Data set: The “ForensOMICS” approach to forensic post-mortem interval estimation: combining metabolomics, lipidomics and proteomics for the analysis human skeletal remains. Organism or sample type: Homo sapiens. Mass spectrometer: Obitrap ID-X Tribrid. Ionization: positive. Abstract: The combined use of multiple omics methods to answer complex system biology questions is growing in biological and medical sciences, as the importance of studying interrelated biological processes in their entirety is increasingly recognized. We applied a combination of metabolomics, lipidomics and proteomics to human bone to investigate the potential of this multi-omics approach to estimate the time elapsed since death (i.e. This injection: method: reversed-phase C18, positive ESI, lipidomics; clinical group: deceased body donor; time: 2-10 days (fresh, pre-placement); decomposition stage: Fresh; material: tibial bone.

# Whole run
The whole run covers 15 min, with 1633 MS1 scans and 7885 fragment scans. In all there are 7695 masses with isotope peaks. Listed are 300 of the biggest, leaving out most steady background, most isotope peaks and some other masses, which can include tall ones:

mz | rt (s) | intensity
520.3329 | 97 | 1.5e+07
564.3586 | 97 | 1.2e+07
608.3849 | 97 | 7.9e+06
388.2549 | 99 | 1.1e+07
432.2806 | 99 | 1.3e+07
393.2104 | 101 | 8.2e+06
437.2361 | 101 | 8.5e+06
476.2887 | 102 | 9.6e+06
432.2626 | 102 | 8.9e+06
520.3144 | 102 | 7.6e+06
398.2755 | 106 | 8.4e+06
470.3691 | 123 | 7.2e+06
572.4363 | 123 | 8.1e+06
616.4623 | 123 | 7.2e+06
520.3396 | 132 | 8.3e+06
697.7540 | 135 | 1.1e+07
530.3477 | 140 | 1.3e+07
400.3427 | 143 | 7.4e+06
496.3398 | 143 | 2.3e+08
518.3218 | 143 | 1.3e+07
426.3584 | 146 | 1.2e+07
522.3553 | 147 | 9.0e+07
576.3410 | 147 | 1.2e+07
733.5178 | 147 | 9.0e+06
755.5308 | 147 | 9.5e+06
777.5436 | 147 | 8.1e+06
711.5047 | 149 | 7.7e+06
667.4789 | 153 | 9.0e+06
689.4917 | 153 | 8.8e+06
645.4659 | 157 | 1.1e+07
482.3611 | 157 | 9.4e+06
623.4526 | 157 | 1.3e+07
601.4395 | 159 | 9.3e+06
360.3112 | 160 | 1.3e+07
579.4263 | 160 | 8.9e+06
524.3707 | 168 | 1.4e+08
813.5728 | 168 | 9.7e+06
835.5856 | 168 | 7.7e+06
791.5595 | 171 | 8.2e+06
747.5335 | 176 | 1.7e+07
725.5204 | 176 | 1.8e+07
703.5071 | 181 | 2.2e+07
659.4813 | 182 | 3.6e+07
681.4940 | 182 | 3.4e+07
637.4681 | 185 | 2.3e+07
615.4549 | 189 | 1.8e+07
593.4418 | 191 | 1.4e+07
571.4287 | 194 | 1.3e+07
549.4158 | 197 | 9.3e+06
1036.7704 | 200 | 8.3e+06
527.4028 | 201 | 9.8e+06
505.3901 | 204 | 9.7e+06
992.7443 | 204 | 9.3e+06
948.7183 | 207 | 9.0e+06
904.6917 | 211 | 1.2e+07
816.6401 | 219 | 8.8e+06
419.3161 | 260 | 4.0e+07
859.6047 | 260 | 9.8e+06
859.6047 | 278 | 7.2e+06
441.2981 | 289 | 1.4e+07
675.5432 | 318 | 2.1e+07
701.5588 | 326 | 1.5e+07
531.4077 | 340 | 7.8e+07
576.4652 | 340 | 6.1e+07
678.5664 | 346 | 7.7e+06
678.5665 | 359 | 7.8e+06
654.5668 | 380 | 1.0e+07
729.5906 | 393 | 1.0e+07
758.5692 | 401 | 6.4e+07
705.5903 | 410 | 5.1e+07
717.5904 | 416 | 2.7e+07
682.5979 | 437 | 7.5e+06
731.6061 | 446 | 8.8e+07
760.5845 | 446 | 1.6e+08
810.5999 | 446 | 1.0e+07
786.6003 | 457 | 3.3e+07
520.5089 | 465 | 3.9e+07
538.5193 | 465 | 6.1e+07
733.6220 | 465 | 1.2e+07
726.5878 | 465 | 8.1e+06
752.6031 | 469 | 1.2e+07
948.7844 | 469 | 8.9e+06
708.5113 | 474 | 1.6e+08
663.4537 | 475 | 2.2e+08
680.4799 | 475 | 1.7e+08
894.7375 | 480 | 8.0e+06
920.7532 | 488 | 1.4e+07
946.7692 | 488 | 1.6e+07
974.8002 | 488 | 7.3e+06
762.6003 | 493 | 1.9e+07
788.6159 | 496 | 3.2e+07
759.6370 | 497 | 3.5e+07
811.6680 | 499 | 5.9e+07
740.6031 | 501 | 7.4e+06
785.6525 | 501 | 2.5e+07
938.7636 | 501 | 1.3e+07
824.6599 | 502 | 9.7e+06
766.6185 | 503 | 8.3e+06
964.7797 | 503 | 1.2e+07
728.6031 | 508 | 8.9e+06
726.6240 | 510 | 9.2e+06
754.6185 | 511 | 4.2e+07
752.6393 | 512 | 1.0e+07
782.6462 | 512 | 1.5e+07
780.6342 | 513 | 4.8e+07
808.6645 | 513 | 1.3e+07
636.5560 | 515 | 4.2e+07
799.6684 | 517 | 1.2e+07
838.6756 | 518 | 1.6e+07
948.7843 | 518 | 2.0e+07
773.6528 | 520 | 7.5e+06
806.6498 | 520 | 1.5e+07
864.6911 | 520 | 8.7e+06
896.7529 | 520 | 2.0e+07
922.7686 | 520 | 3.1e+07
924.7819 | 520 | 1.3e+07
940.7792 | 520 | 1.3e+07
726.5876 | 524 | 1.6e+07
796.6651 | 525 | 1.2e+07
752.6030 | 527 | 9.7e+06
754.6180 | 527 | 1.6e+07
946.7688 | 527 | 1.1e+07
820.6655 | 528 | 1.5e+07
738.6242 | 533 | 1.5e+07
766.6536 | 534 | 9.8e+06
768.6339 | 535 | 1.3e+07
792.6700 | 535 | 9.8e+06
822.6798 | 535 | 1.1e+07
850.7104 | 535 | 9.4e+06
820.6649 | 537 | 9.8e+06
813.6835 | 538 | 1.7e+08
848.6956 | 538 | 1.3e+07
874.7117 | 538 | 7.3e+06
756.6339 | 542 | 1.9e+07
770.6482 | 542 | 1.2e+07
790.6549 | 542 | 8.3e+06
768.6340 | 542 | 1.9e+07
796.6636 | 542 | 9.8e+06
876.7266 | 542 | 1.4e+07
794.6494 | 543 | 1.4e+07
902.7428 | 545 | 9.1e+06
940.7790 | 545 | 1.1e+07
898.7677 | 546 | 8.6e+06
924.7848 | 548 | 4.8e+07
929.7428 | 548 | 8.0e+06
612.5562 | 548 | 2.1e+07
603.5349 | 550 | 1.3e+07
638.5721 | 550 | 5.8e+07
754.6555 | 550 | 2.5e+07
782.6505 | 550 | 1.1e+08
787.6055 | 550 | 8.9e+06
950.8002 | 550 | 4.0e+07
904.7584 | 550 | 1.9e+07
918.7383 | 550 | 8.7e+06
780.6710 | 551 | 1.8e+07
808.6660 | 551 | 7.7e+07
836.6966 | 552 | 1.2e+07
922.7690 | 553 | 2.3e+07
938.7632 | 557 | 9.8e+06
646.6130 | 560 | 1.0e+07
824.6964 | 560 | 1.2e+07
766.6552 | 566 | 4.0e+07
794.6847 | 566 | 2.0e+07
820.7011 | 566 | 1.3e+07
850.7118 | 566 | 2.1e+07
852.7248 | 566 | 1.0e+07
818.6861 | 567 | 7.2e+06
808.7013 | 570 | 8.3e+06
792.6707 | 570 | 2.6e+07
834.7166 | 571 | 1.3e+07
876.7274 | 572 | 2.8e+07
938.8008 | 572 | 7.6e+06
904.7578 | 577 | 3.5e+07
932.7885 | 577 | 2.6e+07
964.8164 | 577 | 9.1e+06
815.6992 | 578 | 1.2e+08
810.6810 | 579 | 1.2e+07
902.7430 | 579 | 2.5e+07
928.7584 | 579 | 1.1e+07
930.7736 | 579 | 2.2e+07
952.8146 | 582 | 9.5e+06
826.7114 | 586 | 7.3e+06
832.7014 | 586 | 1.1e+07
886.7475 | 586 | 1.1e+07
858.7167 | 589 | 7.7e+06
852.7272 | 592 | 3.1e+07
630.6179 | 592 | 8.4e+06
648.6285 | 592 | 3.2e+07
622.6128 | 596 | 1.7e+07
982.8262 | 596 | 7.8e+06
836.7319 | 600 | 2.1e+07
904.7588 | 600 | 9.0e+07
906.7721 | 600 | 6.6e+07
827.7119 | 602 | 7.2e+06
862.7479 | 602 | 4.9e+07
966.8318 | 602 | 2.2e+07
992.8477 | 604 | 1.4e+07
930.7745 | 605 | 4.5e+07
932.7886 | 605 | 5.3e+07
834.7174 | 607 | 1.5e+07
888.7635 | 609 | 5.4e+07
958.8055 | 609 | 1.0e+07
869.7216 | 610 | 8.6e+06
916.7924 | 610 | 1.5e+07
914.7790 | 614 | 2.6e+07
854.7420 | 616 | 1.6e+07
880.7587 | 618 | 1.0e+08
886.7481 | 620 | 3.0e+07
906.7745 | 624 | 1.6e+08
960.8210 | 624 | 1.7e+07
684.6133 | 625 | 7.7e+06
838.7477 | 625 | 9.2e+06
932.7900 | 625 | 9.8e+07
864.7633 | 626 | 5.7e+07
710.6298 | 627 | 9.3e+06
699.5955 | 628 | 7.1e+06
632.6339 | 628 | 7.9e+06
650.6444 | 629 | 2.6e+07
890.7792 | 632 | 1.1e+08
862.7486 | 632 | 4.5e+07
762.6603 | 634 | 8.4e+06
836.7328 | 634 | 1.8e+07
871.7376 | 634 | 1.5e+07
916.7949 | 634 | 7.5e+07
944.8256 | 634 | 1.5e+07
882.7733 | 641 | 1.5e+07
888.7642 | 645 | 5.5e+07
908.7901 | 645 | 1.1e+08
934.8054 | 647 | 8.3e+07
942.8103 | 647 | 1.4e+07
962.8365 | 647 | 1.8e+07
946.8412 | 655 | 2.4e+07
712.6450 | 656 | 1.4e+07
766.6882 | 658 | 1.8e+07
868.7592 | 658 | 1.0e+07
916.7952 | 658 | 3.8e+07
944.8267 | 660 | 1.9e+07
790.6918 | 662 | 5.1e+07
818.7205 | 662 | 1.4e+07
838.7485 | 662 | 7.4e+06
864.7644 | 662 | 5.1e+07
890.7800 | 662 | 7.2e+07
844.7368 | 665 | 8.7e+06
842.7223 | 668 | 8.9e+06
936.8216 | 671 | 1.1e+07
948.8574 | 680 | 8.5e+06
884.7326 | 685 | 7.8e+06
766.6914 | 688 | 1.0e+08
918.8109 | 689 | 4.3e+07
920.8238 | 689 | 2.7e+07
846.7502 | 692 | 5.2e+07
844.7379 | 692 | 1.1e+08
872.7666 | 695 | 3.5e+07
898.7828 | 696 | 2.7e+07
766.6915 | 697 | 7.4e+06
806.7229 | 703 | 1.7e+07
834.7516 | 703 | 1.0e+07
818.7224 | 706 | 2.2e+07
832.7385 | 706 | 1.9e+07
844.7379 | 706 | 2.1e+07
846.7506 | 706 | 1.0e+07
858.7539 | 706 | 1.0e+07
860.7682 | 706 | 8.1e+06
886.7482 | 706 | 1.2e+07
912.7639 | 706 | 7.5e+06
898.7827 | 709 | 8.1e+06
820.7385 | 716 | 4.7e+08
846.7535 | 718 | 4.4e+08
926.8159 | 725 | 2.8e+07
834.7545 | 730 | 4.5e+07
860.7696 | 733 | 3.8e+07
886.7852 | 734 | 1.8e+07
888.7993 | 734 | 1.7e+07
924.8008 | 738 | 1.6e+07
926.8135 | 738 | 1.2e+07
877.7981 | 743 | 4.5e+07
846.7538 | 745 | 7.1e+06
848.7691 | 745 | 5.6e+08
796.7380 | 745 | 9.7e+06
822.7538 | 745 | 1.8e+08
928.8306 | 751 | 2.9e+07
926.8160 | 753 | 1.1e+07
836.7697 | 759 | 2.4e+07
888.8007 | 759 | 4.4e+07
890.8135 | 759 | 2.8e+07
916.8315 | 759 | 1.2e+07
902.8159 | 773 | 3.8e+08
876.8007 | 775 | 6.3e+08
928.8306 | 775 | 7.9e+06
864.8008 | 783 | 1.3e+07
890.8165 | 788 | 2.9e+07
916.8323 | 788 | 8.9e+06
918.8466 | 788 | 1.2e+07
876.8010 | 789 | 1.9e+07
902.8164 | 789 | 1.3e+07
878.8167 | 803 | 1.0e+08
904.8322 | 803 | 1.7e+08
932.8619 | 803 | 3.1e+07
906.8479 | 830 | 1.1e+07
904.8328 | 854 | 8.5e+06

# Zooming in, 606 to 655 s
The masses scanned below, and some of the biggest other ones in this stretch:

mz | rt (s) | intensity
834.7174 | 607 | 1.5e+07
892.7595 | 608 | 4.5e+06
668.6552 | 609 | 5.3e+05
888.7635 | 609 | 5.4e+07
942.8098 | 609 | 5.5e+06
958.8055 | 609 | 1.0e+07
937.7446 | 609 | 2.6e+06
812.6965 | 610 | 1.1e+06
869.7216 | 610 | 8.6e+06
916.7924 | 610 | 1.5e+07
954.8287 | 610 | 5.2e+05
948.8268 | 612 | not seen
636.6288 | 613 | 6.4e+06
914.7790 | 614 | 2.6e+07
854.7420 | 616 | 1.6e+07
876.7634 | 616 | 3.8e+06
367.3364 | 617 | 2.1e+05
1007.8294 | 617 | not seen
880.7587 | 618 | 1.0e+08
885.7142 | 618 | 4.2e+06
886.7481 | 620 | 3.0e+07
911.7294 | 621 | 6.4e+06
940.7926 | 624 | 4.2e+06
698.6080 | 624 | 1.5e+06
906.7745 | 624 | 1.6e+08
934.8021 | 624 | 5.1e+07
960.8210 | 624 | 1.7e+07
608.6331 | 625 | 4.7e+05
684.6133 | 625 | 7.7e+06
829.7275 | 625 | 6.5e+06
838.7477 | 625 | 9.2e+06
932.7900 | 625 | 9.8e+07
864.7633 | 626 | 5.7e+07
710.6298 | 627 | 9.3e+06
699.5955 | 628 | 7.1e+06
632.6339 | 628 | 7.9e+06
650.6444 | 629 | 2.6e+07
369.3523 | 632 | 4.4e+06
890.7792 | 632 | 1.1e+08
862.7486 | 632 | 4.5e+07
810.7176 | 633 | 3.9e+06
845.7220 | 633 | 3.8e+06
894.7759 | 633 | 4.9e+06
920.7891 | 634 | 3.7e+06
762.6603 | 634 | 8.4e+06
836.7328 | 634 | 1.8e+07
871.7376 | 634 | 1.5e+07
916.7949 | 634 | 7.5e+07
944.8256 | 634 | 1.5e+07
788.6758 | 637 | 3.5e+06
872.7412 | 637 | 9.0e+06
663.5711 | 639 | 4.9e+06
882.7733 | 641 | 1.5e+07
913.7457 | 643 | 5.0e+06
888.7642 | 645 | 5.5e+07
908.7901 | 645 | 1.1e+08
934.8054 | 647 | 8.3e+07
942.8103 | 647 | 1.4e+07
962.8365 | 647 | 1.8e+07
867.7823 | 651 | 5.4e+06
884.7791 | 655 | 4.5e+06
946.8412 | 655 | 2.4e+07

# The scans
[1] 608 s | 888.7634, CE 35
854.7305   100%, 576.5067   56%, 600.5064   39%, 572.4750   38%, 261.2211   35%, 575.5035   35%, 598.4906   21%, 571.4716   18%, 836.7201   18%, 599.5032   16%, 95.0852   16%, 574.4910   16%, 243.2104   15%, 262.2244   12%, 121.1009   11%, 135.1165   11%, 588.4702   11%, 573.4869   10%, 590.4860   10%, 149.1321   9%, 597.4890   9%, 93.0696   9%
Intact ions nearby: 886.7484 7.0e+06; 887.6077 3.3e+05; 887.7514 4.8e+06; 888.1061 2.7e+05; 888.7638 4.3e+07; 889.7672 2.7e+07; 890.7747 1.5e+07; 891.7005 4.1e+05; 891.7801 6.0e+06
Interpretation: Ion formula C55H102NO7+; adduct and structure open.

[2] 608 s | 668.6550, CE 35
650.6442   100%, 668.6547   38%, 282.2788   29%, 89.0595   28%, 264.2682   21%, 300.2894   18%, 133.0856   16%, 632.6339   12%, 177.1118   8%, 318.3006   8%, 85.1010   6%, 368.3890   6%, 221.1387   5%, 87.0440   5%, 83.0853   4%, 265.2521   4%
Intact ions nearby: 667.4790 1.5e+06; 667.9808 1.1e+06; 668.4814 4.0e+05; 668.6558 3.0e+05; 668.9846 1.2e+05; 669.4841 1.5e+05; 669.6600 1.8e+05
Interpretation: Tentatively the lipid Cer 42:0;O3 (C42H85NO4, [M+H]+). (p = 0.56) The spectrum may be mixed.
Annotated peaks: m/z 83.0853 C6H11+; m/z 85.1010 C6H13+; m/z 87.0440 C4H7O2+; m/z 264.2682 C18H34N+; m/z 265.2521 C18H33O+; m/z 282.2788 C18H36NO+; m/z 300.2894 C18H38NO2+; m/z 318.3006 C18H40NO3+; m/z 368.3890 C24H50NO+; m/z 632.6339 C42H82NO2+ loss of 2 H2O; m/z 650.6442 C42H84NO3+ loss of H2O; m/z 668.6547 C42H86NO4+ precursor

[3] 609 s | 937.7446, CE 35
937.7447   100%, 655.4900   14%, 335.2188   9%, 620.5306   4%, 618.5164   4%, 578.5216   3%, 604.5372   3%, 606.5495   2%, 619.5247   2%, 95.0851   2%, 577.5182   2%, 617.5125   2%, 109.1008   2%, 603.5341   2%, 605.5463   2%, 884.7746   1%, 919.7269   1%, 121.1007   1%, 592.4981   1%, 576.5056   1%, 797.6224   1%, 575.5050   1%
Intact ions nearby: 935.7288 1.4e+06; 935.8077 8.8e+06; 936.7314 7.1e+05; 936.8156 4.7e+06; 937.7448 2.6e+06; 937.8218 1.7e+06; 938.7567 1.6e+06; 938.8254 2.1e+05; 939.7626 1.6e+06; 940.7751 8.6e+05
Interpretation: Tentative composition C57H102NaO8+.
Annotated peaks: m/z 95.0851 C7H11+; m/z 109.1008 C8H13+; m/z 121.1007 C9H13+; m/z 335.2188 C18H32NaO4+; m/z 577.5182 C37H69O4+; m/z 603.5341 C39H71O4+; m/z 605.5463 C37H74NaO4+; m/z 619.5247 C37H72NaO5+; m/z 797.6224 C48H86NaO7+ loss of C9H16O; m/z 937.7447 C57H102NaO8+ precursor

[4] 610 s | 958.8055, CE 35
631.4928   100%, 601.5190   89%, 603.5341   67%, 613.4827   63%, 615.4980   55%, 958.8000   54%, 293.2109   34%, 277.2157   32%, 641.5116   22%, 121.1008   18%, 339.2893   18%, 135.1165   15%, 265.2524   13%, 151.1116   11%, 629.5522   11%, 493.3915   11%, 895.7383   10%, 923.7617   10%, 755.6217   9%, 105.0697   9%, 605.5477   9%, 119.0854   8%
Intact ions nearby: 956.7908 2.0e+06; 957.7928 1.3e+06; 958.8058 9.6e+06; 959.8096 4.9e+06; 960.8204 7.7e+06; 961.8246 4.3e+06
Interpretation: Likely formula C59H104O8 ([M+NH4]+, ion C59H108NO8+). (p = 0.88). Class: Glycerolipids.
Annotated peaks: m/z 105.0697 C8H9+; m/z 119.0854 C9H11+; m/z 121.1008 C9H13+; m/z 135.1165 C10H15+; m/z 151.1116 C10H15O+; m/z 265.2524 C18H33O+; m/z 277.2157 C18H29O2+; m/z 293.2109 C18H29O3+; m/z 339.2893 C21H39O3+; m/z 493.3915 C33H51NO2+•; m/z 601.5190 C39H69O4+; m/z 603.5341 C39H71O4+; m/z 605.5477 C39H73O4+; m/z 613.4827 C39H65O5+; m/z 615.4980 C39H67O5+; m/z 631.4928 C39H67O6+; m/z 641.5116 C41H69O5+; m/z 895.7383 C57H99O7+; m/z 958.8000 C59H108NO8+ precursor

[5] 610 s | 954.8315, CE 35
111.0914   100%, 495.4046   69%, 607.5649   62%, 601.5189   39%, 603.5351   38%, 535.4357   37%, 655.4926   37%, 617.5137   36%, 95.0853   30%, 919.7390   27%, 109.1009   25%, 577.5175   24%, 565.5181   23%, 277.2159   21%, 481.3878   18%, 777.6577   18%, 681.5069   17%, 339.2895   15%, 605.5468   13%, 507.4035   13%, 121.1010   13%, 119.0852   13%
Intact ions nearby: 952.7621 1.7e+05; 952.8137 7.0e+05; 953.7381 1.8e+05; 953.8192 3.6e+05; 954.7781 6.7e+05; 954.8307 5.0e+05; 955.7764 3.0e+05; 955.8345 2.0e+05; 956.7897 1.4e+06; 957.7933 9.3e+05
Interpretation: By mass alone: 121.1010 C9H13+, 119.0852 C9H11+, 111.0914 C6H11N2+, 109.1009 C8H13+, 95.0853 C7H11+. The spectrum may be mixed.

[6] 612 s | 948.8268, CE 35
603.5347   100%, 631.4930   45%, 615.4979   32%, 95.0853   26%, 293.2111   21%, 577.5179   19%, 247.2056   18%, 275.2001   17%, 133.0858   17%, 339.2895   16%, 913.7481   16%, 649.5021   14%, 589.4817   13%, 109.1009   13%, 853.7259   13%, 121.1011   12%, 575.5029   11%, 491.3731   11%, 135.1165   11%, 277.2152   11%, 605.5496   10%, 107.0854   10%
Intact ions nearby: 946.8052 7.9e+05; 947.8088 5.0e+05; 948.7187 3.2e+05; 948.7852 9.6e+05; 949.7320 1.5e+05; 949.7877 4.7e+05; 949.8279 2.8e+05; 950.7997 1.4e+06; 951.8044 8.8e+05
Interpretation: By mass alone: 135.1165 C10H15+, 133.0858 C6H13O3+, 121.1011 C9H13+, 109.1009 C8H13+, 107.0854 C8H11+, 95.0853 C7H11+.

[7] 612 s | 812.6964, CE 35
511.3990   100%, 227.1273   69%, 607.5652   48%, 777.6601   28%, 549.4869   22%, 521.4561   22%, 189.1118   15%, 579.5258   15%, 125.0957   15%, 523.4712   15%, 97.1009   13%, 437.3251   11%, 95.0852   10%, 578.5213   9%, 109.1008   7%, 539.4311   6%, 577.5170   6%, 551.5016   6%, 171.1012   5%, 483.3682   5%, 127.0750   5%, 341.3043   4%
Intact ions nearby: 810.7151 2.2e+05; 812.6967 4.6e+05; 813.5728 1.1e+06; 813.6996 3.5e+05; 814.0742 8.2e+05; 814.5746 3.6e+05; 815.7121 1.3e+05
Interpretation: Tentative composition C48H94NO8+.
Annotated peaks: m/z 95.0852 C7H11+; m/z 97.1009 C7H13+; m/z 109.1008 C8H13+; m/z 125.0957 C8H13O+; m/z 127.0750 C7H11O2+; m/z 171.1012 C9H15O3+; m/z 189.1118 C9H17O4+; m/z 227.1273 C12H19O4+; m/z 341.3043 C21H41O3+; m/z 437.3251 C26H45O5+; m/z 483.3682 C28H51O6+; m/z 511.3990 C30H55O6+; m/z 521.4561 C33H61O4+; m/z 523.4712 C33H63O4+; m/z 539.4311 C32H59O6+; m/z 549.4869 C35H65O4+; m/z 551.5016 C35H67O4+; m/z 577.5170 C37H69O4+; m/z 607.5652 C39H75O4+; m/z 777.6601 C48H89O7+ loss of H2O + NH3

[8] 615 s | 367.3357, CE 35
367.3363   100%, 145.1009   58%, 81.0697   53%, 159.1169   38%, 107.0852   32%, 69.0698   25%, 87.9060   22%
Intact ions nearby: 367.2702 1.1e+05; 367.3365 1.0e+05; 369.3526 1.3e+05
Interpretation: [M+H-2H2O]+ of C27H46O2; best candidate, uncertain: 7alpha-Hydroxycholesterol, CC(C)CCCC(C)C1CCC2C3C(O)C=C4CC(O)CCC4(C)C3CCC12C. (p = 0.55) Class: Steroids and steroid derivatives. This scan alone may not settle the call. The spectrum may be mixed.
Candidates for C27H46O2 [M+H-2H2O]+, with the chance of each: 7alpha-Hydroxycholesterol, CC(C)CCCC(C)C1CCC2C3C(O)C=C4CC(O)CCC4(C)C3CCC12C, p=0.55; other, p=0.45
Annotated peaks: m/z 69.0698 C5H9+; m/z 81.0697 C6H9+; m/z 107.0852 C8H11+; m/z 145.1009 C11H13+; m/z 159.1169 C12H15+; m/z 367.3363 C27H43+ precursor

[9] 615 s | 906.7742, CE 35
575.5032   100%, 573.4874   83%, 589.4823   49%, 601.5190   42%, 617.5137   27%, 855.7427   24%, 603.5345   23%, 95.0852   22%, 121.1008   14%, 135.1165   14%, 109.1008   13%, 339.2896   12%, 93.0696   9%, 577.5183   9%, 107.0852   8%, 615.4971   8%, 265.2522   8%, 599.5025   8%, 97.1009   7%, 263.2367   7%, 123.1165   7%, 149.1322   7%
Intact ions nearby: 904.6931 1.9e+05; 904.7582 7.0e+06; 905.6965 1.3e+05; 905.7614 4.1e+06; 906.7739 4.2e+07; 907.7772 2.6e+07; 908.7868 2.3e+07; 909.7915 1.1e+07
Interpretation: Tentative composition C55H104NO8+.
Annotated peaks: m/z 93.0696 C7H9+; m/z 95.0852 C7H11+; m/z 97.1009 C7H13+; m/z 107.0852 C8H11+; m/z 109.1008 C8H13+; m/z 121.1008 C9H13+; m/z 123.1165 C9H15+; m/z 135.1165 C10H15+; m/z 149.1322 C11H17+; m/z 263.2367 C18H31O+; m/z 265.2522 C18H33O+; m/z 339.2896 C21H39O3+; m/z 573.4874 C37H65O4+; m/z 575.5032 C37H67O4+; m/z 577.5183 C37H69O4+; m/z 589.4823 C37H65O5+; m/z 601.5190 C39H69O4+; m/z 603.5345 C39H71O4+; m/z 617.5137 C39H69O5+

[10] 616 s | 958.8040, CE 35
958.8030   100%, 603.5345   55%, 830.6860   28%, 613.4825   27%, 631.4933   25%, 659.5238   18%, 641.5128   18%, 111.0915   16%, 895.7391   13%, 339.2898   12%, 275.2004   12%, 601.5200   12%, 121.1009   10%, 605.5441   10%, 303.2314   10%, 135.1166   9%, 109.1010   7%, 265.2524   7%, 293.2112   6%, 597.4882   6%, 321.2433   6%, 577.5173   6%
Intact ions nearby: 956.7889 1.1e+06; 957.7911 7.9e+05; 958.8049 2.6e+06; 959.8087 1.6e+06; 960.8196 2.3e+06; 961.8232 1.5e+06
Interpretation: Tentative composition C59H108NO8+. (p = 0.83). Class: Glycerolipids.
Annotated peaks: m/z 109.1010 C8H13+; m/z 121.1009 C9H13+; m/z 135.1166 C10H15+; m/z 265.2524 C18H33O+; m/z 275.2004 C18H27O2+; m/z 293.2112 C18H29O3+; m/z 303.2314 C20H31O2+; m/z 321.2433 C23H31N+•; m/z 339.2898 C21H39O3+; m/z 577.5173 C37H69O4+; m/z 597.4882 C39H65O4+; m/z 601.5200 C39H69O4+; m/z 603.5345 C39H71O4+; m/z 613.4825 C39H65O5+; m/z 631.4933 C39H67O6+; m/z 641.5128 C41H69O5+; m/z 659.5238 C41H71O6+; m/z 830.6860 C51H92NO7+ loss of C8H16O; m/z 895.7391 C57H99O7+; m/z 958.8030 C59H108NO8+ precursor

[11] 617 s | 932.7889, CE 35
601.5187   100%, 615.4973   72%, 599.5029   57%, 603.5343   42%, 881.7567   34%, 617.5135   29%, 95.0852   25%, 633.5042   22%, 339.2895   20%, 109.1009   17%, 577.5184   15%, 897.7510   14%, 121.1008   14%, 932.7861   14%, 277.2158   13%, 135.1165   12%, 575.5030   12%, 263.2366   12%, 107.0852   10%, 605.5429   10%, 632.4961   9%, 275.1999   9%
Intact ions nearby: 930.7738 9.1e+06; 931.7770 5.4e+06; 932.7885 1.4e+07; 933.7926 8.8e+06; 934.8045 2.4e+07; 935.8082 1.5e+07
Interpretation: Likely formula C57H102O8 ([M+NH4]+, ion C57H106NO8+). (p = 0.94). Class: Glycerolipids.
Annotated peaks: m/z 95.0852 C7H11+; m/z 107.0852 C8H11+; m/z 109.1009 C8H13+; m/z 121.1008 C9H13+; m/z 135.1165 C10H15+; m/z 263.2366 C18H31O+; m/z 275.1999 C18H27O2+; m/z 277.2158 C18H29O2+; m/z 339.2895 C21H39O3+; m/z 575.5030 C37H67O4+; m/z 577.5184 C37H69O4+; m/z 599.5029 C39H67O4+; m/z 601.5187 C39H69O4+; m/z 603.5343 C39H71O4+; m/z 615.4973 C39H67O5+; m/z 617.5135 C39H69O5+; m/z 897.7510 C57H101O7+ loss of H2O + NH3; m/z 932.7861 C57H106NO8+ precursor

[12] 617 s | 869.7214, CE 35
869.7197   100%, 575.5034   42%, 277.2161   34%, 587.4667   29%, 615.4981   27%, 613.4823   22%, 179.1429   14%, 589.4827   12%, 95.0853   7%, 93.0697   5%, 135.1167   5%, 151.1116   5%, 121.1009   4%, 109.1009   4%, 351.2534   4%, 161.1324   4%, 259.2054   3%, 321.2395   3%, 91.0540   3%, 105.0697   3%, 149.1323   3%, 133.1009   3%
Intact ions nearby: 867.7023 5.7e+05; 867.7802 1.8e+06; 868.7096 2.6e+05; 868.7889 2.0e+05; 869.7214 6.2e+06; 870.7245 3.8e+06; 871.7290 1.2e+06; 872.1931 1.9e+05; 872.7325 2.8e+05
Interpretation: Tentative composition C53H98NaO7+.
Annotated peaks: m/z 91.0540 C7H7+; m/z 93.0697 C7H9+; m/z 95.0853 C7H11+; m/z 105.0697 C8H9+; m/z 109.1009 C8H13+; m/z 121.1009 C9H13+; m/z 133.1009 C10H13+; m/z 135.1167 C10H15+; m/z 149.1323 C11H17+; m/z 151.1116 C10H15O+; m/z 161.1324 C12H17+; m/z 179.1429 C12H19O+; m/z 259.2054 C18H27O+; m/z 277.2161 C18H29O2+; m/z 321.2395 C18H34NaO3+; m/z 351.2534 C21H35O4+; m/z 575.5034 C37H67O4+; m/z 587.4667 C37H63O5+; m/z 589.4827 C37H65O5+; m/z 615.4981 C39H67O5+; m/z 869.7197 C53H98NaO7+ precursor

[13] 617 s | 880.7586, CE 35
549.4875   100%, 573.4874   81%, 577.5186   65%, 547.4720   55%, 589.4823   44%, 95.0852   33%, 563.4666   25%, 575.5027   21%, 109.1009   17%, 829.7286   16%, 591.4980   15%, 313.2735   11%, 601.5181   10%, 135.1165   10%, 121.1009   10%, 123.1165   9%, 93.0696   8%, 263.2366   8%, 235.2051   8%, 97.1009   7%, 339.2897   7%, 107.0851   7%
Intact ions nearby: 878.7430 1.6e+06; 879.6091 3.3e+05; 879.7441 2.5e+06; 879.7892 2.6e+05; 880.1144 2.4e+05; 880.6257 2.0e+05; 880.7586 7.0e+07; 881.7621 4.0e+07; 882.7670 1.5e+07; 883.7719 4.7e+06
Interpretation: Likely formula C53H98O8 ([M+NH4]+, ion C53H102NO8+). (p = 0.92). Class: Glycerolipids.
Annotated peaks: m/z 93.0696 C7H9+; m/z 95.0852 C7H11+; m/z 97.1009 C7H13+; m/z 107.0851 C8H11+; m/z 109.1009 C8H13+; m/z 121.1009 C9H13+; m/z 123.1165 C9H15+; m/z 135.1165 C10H15+; m/z 235.2051 C16H27O+; m/z 263.2366 C18H31O+; m/z 313.2735 C19H37O3+; m/z 339.2897 C21H39O3+; m/z 547.4720 C35H63O4+; m/z 549.4875 C35H65O4+; m/z 563.4666 C35H63O5+; m/z 575.5027 C37H67O4+; m/z 577.5186 C37H69O4+; m/z 591.4980 C37H67O5+

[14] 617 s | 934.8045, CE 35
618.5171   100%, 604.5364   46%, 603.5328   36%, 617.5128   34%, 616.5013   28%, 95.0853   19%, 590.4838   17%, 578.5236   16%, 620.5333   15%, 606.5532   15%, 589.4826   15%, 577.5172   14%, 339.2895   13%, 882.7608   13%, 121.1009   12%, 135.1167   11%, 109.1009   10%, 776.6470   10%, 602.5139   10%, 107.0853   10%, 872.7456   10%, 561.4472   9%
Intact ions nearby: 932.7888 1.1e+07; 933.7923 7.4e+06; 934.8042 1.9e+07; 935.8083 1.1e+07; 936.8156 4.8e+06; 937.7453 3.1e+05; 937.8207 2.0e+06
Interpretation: Tentative composition C57H108NO8+.

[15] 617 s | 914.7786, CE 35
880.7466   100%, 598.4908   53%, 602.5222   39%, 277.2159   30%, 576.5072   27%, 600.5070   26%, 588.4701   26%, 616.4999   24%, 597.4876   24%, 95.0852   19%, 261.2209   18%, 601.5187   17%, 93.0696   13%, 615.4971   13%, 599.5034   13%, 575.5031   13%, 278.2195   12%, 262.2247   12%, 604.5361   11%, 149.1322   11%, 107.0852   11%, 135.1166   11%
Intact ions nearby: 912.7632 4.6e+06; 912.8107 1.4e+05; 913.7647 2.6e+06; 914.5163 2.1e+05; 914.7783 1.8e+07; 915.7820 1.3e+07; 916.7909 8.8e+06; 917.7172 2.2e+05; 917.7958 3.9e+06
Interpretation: Tentative composition C57H104NO7+.
Annotated peaks: m/z 93.0696 C7H9+; m/z 95.0852 C7H11+; m/z 107.0852 C8H11+; m/z 135.1166 C10H15+; m/z 149.1322 C11H17+; m/z 261.2209 C18H29O+; m/z 277.2159 C18H29O2+; m/z 575.5031 C37H67O4+; m/z 597.4876 C39H65O4+; m/z 599.5034 C39H67O4+; m/z 601.5187 C39H69O4+; m/z 615.4971 C39H67O5+; m/z 880.7466 C57H100O6+•

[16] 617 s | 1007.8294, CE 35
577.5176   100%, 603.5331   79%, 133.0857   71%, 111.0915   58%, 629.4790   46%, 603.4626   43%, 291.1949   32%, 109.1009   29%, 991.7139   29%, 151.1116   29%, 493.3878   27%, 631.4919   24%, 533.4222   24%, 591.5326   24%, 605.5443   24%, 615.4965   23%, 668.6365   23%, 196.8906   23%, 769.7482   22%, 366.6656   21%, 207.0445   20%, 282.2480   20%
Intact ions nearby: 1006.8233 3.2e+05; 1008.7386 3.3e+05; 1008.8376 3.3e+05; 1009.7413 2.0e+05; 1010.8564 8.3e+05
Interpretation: By mass alone: 151.1116 C10H15O+, 133.0857 C6H13O3+, 111.0915 C6H11N2+, 109.1009 C8H13+.

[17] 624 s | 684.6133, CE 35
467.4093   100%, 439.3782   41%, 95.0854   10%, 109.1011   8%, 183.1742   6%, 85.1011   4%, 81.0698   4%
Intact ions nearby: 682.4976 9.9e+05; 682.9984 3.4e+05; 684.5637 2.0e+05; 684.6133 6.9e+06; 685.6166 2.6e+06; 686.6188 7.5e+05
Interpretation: Lipid: TG 38:0 (C41H78O6, [M+NH4]+).
Annotated peaks: m/z 81.0698 C6H9+; m/z 85.1011 C6H13+; m/z 95.0854 C7H11+; m/z 109.1011 C8H13+; m/z 183.1742 C12H23O+; m/z 439.3782 C27H51O4+; m/z 467.4093 C29H55O4+

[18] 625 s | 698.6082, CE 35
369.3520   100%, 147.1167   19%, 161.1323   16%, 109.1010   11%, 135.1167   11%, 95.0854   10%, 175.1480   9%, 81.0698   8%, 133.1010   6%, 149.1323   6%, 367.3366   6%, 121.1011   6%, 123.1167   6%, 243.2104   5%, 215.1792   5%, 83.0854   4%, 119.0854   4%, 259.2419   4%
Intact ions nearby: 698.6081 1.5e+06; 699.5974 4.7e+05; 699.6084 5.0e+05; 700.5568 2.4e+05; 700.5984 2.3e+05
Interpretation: Likely formula C45H76O4 ([M+NH4]+, ion C45H80NO4+). (p = 0.81).
Annotated peaks: m/z 81.0698 C6H9+; m/z 83.0854 C6H11+; m/z 95.0854 C7H11+; m/z 109.1010 C8H13+; m/z 119.0854 C9H11+; m/z 121.1011 C9H13+; m/z 123.1167 C9H15+; m/z 133.1010 C10H13+; m/z 135.1167 C10H15+; m/z 147.1167 C11H15+; m/z 149.1323 C11H17+; m/z 161.1323 C12H17+; m/z 175.1480 C13H19+; m/z 215.1792 C16H23+; m/z 243.2104 C18H27+; m/z 259.2419 C19H31+; m/z 369.3520 C27H45+

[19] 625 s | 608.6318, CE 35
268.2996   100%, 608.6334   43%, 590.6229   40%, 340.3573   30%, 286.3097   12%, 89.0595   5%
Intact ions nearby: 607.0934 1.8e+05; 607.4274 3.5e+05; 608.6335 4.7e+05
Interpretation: Likely formula C40H81NO2 ([M+H]+, ion C40H82NO2+). (p = 0.98). Class: Fatty Acyls.
Annotated peaks: m/z 268.2996 C18H38N+; m/z 286.3097 C18H40NO+; m/z 340.3573 C22H46NO+; m/z 590.6229 C40H80NO+ loss of H2O; m/z 608.6334 C40H82NO2+ precursor

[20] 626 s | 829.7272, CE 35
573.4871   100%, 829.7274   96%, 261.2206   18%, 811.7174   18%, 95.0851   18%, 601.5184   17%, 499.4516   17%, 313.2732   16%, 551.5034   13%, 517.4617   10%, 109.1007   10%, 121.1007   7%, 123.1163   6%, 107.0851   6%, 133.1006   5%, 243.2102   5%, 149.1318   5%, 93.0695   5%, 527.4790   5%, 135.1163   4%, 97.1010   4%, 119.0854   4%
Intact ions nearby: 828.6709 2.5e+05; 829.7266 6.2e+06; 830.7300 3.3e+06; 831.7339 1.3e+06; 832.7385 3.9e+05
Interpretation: Likely formula C53H96O6 ([M+H]+, ion C53H97O6+). (p = 0.97). Class: Glycerolipids.
Annotated peaks: m/z 93.0695 C7H9+; m/z 95.0851 C7H11+; m/z 97.1010 C7H13+; m/z 107.0851 C8H11+; m/z 109.1007 C8H13+; m/z 119.0854 C9H11+; m/z 121.1007 C9H13+; m/z 123.1163 C9H15+; m/z 133.1006 C10H13+; m/z 135.1163 C10H15+; m/z 149.1318 C11H17+; m/z 243.2102 C18H27+; m/z 261.2206 C18H29O+; m/z 313.2732 C19H37O3+; m/z 499.4516 C34H59O2+; m/z 517.4617 C34H61O3+; m/z 527.4790 C36H63O2+; m/z 551.5034 C35H67O4+; m/z 573.4871 C37H65O4+; m/z 601.5184 C39H69O4+; m/z 811.7174 C53H95O5+ loss of H2O; m/z 829.7274 C53H97O6+ precursor

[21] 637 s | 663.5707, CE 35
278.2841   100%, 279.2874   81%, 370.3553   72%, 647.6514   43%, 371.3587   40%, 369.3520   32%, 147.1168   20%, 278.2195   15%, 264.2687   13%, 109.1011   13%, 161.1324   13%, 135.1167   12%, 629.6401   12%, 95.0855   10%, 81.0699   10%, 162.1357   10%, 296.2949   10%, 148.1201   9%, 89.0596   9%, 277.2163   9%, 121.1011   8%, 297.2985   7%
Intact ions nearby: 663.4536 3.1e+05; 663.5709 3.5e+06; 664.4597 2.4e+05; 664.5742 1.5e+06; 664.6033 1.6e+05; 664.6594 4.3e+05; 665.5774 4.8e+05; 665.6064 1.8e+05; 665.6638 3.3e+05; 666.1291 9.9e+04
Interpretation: Ion formula C45H75O3+; adduct and structure open. This scan alone may not settle the call. Much of the strong signal is not assigned to this ion.

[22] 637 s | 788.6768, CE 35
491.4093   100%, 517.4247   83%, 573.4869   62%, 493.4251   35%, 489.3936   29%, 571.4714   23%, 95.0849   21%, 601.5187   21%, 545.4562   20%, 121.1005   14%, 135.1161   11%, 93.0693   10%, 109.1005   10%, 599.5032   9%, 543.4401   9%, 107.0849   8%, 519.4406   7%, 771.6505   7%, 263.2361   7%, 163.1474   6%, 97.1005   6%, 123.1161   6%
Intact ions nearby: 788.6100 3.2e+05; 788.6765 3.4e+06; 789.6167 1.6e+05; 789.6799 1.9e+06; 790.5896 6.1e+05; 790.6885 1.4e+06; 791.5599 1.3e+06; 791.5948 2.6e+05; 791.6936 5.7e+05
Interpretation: [M+NH4]+ of TG 46:4, C49H86O6 (rule-based lipid annotation).
Annotated peaks: m/z 93.0693 C7H9+; m/z 95.0849 C7H11+; m/z 97.1005 C7H13+; m/z 107.0849 C8H11+; m/z 109.1005 C8H13+; m/z 121.1005 C9H13+; m/z 123.1161 C9H15+; m/z 135.1161 C10H15+; m/z 163.1474 C12H19+; m/z 263.2361 C18H31O+; m/z 489.3936 C31H53O4+; m/z 491.4093 C31H55O4+; m/z 493.4251 C31H57O4+; m/z 517.4247 C33H57O4+; m/z 519.4406 C33H59O4+; m/z 543.4401 C35H59O4+; m/z 545.4562 C35H61O4+; m/z 571.4714 C37H63O4+; m/z 573.4869 C37H65O4+; m/z 599.5032 C39H67O4+ loss of C10H23NO2; m/z 601.5187 C39H69O4+ loss of C10H21NO2; m/z 771.6505 C49H87O6+ loss of NH3

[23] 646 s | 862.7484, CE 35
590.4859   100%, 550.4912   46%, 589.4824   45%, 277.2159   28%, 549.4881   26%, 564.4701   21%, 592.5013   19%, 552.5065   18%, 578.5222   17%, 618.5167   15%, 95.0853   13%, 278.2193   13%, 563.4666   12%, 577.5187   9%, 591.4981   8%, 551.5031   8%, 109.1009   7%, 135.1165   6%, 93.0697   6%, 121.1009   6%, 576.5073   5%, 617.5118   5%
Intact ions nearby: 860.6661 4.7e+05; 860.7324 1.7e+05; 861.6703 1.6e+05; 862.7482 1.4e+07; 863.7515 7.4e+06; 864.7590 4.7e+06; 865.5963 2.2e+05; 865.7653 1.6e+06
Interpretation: Ion formula C53H100NO7+; adduct and structure open. This scan alone may not settle the call.

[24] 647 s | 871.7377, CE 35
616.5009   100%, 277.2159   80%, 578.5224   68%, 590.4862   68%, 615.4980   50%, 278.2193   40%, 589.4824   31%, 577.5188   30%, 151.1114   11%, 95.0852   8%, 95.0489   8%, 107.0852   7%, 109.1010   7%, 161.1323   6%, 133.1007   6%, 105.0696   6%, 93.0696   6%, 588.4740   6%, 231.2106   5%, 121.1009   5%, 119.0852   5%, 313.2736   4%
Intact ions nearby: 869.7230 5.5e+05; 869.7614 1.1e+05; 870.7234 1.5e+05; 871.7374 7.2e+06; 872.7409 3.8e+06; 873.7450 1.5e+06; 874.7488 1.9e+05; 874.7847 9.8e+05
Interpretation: Tentative composition C53H100NaO7+.
Annotated peaks: m/z 93.0696 C7H9+; m/z 95.0489 C6H7O+; m/z 95.0852 C7H11+; m/z 105.0696 C8H9+; m/z 107.0852 C8H11+; m/z 109.1010 C8H13+; m/z 119.0852 C9H11+; m/z 121.1009 C9H13+; m/z 133.1007 C10H13+; m/z 151.1114 C10H15O+; m/z 161.1323 C12H17+; m/z 231.2106 C17H27+; m/z 277.2159 C18H29O2+; m/z 313.2736 C19H37O3+; m/z 577.5188 C37H69O4+; m/z 589.4824 C37H65O5+

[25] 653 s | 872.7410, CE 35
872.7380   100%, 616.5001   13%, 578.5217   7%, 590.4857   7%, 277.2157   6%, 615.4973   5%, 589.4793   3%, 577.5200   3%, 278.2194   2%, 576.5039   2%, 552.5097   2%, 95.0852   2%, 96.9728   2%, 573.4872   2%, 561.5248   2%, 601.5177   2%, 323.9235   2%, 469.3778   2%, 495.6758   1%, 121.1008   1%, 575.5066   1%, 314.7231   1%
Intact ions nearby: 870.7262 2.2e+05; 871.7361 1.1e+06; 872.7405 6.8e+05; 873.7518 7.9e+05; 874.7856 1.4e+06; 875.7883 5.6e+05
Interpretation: Tentative composition C55H99O7+. The selected precursor is its M+1 isotope peak.

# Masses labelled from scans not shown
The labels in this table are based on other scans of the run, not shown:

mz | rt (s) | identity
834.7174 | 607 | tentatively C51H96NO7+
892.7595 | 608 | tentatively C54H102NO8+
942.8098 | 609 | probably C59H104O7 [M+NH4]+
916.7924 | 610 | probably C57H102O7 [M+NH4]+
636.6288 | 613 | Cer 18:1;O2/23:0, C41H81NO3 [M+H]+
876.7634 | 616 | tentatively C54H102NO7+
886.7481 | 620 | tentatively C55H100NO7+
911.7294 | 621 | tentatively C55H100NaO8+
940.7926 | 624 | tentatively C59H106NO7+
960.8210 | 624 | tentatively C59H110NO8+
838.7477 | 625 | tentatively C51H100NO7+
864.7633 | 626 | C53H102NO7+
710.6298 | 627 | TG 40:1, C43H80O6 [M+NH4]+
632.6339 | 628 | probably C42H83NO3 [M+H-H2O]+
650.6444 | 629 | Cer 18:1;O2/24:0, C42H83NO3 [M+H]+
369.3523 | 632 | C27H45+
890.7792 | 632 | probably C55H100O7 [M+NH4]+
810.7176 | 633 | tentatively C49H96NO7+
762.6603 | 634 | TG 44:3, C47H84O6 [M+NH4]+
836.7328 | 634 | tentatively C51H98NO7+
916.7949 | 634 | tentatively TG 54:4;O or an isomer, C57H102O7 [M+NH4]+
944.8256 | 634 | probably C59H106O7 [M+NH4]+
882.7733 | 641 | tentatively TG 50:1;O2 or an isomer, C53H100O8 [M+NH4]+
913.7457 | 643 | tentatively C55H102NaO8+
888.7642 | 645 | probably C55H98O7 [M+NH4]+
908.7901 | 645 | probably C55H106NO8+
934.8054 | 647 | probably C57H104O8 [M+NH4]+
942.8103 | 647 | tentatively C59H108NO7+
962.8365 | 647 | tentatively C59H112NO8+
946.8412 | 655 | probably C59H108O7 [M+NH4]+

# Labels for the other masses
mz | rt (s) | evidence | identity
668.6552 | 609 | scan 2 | tentatively Cer 42:0;O3, C42H85NO4 [M+H]+ (the spectrum may be mixed)
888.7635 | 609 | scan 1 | probably C55H102NO7+
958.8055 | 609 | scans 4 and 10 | probably C59H104O8 [M+NH4]+
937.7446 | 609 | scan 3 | tentatively C57H102NaO8+
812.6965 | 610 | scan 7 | tentatively C48H94NO8+
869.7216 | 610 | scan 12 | tentatively C53H98NaO7+
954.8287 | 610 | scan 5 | not assigned
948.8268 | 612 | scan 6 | not assigned
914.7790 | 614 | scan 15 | tentatively C57H104NO7+
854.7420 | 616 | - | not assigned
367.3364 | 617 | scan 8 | tentatively 7alpha-Hydroxycholesterol, C27H46O2 [M+H-2H2O]+ (the spectrum may be mixed)
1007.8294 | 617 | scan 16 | not assigned
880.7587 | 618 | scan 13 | probably C53H98O8 [M+NH4]+
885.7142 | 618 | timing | probably [M+Na]+ of the molecule that gives 880.7587 (C53H98O8)
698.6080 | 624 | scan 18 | probably C45H76O4 [M+NH4]+
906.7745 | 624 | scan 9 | tentatively C55H104NO8+
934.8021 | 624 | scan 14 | tentatively C57H108NO8+
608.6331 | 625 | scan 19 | probably C40H81NO2 [M+H]+
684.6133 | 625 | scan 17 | TG 38:0, C41H78O6 [M+NH4]+
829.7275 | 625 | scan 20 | probably C53H96O6 [M+H]+
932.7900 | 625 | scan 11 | probably C57H102O8 [M+NH4]+
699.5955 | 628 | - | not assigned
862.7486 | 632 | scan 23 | probably C53H100NO7+
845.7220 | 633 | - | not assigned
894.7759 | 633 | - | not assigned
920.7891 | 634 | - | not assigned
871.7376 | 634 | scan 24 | tentatively C53H100NaO7+
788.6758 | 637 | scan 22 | TG 46:4, C49H86O6 [M+NH4]+
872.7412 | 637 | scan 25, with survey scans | probably an isotope peak of 871.7376
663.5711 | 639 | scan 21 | probably C45H75O3+ (the spectrum may be mixed)
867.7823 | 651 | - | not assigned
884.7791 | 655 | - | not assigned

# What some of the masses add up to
- At 618 s, 2 masses probably come from one molecule, C53H98O8: 880.7587 [M+NH4]+ and 885.7142 [M+Na]+.